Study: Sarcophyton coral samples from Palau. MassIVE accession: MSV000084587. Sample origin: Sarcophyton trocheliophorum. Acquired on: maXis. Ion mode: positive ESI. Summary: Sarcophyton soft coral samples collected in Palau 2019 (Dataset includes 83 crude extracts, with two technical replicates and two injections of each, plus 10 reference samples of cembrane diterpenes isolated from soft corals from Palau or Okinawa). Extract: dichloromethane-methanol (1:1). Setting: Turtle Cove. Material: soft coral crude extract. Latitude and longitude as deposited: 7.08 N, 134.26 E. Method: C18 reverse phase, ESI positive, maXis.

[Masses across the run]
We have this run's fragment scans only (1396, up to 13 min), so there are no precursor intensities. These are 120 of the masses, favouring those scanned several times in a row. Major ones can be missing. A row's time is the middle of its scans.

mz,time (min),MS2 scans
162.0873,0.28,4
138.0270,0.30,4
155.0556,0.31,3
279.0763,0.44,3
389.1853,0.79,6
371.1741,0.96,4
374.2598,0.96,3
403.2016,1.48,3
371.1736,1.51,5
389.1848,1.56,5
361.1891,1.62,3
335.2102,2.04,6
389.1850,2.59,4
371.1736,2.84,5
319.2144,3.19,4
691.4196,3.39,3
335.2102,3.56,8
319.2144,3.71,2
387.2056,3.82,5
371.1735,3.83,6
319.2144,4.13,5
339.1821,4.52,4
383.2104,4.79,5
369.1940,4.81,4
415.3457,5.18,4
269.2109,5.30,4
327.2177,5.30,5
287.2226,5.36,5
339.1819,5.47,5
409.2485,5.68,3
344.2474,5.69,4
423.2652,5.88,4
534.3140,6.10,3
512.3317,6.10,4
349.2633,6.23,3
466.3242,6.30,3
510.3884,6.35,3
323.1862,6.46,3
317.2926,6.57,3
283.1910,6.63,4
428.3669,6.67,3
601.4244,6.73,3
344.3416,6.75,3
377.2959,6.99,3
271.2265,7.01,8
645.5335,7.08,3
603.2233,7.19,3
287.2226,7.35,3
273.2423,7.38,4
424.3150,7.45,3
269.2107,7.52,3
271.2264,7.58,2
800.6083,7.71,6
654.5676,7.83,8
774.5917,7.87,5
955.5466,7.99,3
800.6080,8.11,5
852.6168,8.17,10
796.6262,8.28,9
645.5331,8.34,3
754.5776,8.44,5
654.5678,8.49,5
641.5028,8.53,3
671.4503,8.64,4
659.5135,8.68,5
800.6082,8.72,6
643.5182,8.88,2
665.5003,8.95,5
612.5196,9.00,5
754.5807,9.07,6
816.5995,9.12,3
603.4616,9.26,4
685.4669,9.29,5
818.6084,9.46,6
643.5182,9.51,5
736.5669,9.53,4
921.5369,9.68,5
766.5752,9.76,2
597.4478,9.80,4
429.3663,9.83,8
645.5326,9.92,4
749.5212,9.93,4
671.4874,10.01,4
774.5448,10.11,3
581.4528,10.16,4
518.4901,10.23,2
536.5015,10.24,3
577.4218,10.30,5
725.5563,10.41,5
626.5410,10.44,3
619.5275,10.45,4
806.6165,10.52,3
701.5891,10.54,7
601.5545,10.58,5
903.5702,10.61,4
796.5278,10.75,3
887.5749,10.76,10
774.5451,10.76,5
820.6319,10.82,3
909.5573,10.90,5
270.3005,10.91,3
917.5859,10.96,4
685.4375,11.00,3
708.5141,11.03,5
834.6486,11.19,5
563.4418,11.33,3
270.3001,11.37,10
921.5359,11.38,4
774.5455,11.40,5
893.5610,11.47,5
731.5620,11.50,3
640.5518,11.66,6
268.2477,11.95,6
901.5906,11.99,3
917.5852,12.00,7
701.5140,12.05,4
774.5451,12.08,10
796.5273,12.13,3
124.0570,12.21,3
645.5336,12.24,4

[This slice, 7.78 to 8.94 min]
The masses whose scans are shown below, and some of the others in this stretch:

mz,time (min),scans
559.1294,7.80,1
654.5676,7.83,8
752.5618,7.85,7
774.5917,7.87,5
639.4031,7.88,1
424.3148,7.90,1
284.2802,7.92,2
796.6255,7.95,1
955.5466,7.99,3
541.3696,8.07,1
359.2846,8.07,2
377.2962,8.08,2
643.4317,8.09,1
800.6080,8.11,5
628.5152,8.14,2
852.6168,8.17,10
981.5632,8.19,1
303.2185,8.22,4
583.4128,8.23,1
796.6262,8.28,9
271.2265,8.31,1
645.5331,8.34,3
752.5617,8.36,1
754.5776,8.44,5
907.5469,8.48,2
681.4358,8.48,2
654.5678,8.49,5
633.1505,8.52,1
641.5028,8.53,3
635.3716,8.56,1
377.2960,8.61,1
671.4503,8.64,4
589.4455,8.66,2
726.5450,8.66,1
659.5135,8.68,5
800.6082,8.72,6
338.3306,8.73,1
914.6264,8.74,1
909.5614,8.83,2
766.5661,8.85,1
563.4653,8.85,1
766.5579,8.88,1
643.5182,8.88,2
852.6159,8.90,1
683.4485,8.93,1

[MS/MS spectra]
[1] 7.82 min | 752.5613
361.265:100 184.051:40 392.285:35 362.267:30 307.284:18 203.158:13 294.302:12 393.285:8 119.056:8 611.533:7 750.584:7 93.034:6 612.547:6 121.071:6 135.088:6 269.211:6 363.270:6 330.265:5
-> Ion formula probably C43H79NO7P+. Confidence 0.85. Likely class: Glycerophospholipids. This scan alone may not settle the call.
Peaks: 93.034 C6H5O+ | 269.211 C16H29O3+ | 330.265 C18H36NO4+ | 612.547 C37H75NO3P+ loss of C6H4O4

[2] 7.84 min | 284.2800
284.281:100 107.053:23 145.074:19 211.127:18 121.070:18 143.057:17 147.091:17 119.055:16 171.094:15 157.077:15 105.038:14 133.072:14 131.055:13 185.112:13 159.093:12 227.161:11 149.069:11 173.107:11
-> No confident match or formula.

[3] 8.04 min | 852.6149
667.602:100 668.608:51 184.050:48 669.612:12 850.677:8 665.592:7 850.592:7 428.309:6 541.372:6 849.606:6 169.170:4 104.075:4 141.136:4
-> Ion formula probably C48H87NO9P+. Confidence 0.52.
Peaks: 667.602 C45H79O3+ loss of C3H8NO6P

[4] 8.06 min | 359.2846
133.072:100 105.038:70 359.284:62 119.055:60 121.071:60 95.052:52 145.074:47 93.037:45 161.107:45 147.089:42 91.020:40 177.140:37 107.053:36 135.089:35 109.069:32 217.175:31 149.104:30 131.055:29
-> No confident match or formula.

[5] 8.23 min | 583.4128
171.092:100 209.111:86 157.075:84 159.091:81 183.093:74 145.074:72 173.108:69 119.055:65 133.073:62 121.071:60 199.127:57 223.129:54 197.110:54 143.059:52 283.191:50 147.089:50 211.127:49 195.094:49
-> Fragments with one fitting formula: 171.092 C11H11N2+.

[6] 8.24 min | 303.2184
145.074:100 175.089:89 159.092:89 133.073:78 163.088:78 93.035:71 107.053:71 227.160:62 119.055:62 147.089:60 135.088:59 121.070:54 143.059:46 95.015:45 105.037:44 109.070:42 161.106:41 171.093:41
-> Unknown.

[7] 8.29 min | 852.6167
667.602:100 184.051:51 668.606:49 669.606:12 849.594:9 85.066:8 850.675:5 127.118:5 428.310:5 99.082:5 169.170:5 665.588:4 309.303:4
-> Ion formula probably C48H87NO9P+.

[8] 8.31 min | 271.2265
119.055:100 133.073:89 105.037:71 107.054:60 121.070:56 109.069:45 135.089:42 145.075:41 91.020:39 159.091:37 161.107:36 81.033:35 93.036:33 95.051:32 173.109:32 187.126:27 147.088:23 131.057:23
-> No annotation.

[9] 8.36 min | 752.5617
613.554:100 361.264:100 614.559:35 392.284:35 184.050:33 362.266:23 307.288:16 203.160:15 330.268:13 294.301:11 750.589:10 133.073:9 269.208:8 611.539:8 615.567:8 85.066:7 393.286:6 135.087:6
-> Ion formula probably C43H79NO7P+. This scan alone may not settle the call. Confidence 0.78.
Peaks: 85.066 C5H9O+ | 611.539 C41H71O3+ loss of C2H8NO4P | 613.554 C41H73O3+ loss of C2H6NO4P

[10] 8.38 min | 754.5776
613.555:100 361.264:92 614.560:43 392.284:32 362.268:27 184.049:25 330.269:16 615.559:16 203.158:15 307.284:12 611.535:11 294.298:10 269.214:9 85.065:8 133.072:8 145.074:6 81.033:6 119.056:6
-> Ion formula probably C43H81NO7P+. Confidence 0.52.
Peaks: 81.033 C5H5O+ | 85.065 C5H9O+ | 613.555 C41H73O3+ loss of C2H8NO4P

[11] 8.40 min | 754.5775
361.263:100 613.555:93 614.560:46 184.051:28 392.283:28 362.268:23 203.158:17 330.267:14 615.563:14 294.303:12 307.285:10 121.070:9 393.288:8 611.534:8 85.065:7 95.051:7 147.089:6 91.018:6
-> Ion formula probably C43H81NO7P+.

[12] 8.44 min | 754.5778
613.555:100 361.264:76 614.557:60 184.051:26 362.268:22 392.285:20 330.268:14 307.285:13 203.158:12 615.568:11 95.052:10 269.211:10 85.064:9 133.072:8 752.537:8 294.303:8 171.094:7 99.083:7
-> Ion formula probably C43H81NO7P+. Confidence 0.52.
Peaks: 85.064 C5H9O+ | 269.211 C16H29O3+ | 613.555 C41H73O3+ loss of C2H8NO4P

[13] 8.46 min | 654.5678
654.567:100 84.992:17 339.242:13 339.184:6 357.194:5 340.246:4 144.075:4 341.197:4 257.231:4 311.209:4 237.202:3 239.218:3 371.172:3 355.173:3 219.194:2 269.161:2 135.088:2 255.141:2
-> Unknown.

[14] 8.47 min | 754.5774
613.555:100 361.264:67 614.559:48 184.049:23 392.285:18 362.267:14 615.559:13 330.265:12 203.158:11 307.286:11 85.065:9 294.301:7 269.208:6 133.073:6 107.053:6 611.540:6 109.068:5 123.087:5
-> Ion formula probably C43H81NO7P+. Confidence 0.52.
Peaks: 85.065 C5H9O+ | 330.265 C18H36NO4+ | 611.540 C41H71O3+ | 613.555 C41H73O3+ loss of C2H8NO4P

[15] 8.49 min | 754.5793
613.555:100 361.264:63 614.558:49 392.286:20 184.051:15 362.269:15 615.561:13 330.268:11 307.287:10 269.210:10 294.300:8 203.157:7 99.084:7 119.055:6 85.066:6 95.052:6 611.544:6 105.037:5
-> Ion formula probably C43H81NO7P+.

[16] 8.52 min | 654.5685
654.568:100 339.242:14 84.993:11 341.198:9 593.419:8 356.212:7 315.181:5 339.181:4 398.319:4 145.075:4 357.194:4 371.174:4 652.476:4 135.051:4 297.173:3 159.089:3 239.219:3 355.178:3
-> No confident match or formula.

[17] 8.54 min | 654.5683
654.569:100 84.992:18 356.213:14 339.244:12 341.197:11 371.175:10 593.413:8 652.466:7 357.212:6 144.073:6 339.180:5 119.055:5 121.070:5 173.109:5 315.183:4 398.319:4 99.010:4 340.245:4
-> Unassigned.

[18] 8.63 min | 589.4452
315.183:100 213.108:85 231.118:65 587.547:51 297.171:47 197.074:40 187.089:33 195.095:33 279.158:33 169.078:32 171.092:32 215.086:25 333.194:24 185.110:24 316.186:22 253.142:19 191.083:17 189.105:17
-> Fragments with one fitting formula: 171.092 C11H11N2+.

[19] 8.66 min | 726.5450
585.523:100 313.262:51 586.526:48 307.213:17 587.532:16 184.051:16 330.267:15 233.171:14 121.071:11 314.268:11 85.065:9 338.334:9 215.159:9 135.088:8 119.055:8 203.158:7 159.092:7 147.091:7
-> Likely formula C41H76NO7P ([M+H]+, ion C41H77NO7P+). Confidence 0.74. Likely class: Glycerophospholipids. This scan alone may not settle the call.
Peaks: 85.065 C5H9O+ | 184.051 C12H8O2+• | 307.213 C18H29NO3+• | 314.268 C18H36NO3+ | 585.523 C39H69O3+ loss of C2H8NO4P

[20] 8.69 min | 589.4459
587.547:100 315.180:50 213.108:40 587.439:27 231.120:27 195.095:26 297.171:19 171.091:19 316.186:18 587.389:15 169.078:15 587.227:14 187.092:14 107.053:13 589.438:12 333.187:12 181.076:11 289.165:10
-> Fragments with one fitting formula: 171.091 C11H11N2+.

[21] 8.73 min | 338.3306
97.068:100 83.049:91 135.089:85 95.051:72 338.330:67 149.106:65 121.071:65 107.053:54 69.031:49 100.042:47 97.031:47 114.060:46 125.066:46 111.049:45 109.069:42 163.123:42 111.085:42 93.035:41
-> Fragments with one fitting formula: 83.049 C5H7O+.

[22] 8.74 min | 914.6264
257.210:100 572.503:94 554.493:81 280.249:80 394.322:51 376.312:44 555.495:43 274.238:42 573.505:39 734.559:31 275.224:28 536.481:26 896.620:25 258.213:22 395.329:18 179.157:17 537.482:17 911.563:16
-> Mass differences fit C6H12O6 to 734.559.

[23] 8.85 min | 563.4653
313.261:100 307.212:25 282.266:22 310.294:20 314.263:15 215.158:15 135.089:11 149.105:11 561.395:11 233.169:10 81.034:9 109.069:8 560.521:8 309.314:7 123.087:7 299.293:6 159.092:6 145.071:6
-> Fragments with one fitting formula: 81.034 C5H5O+. Candidate ion formulas, none certain: C30H63N2O7+, score 0.32.

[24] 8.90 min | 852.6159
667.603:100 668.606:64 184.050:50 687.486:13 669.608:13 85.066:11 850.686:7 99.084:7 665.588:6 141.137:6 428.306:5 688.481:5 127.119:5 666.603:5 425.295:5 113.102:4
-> Ion formula probably C48H87NO9P+. Confidence 0.52.
Peaks: 85.066 C5H9O+ | 665.588 C45H77O3+ loss of C3H10NO6P | 666.603 C41H80NO5+ loss of C7H7O4P | 667.603 C45H79O3+ loss of C3H8NO6P

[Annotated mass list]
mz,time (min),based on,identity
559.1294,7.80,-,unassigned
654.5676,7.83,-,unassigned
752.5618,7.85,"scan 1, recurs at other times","tentatively C43H79NO7P+ (perhaps background, or a peak's tail)"
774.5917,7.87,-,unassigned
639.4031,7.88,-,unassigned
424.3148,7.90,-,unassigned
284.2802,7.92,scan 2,unassigned
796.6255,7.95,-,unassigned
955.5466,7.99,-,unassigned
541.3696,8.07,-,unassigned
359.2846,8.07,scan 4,unassigned
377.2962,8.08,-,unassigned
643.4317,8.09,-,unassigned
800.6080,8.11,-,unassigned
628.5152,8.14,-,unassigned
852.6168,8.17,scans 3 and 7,tentatively C48H87NO9P+
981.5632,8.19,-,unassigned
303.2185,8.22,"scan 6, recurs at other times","unassigned (perhaps background, or a peak's tail)"
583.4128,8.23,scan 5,unassigned
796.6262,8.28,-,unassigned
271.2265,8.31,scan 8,unassigned
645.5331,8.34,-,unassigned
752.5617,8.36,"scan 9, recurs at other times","tentatively C43H79NO7P+ (perhaps background, or a peak's tail)"
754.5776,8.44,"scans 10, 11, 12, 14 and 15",tentatively C43H81NO7P+
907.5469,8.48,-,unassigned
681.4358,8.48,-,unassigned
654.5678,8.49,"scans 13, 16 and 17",unassigned
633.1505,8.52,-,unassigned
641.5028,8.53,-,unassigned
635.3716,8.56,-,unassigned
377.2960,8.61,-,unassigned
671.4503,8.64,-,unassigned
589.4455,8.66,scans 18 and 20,unassigned
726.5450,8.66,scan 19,probably C41H76NO7P [M+H]+
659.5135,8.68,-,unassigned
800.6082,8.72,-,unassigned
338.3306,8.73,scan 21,unassigned
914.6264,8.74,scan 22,unassigned
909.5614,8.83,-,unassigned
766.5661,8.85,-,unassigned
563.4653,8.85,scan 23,unassigned
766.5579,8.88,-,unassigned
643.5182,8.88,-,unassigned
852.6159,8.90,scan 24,tentatively C48H87NO9P+
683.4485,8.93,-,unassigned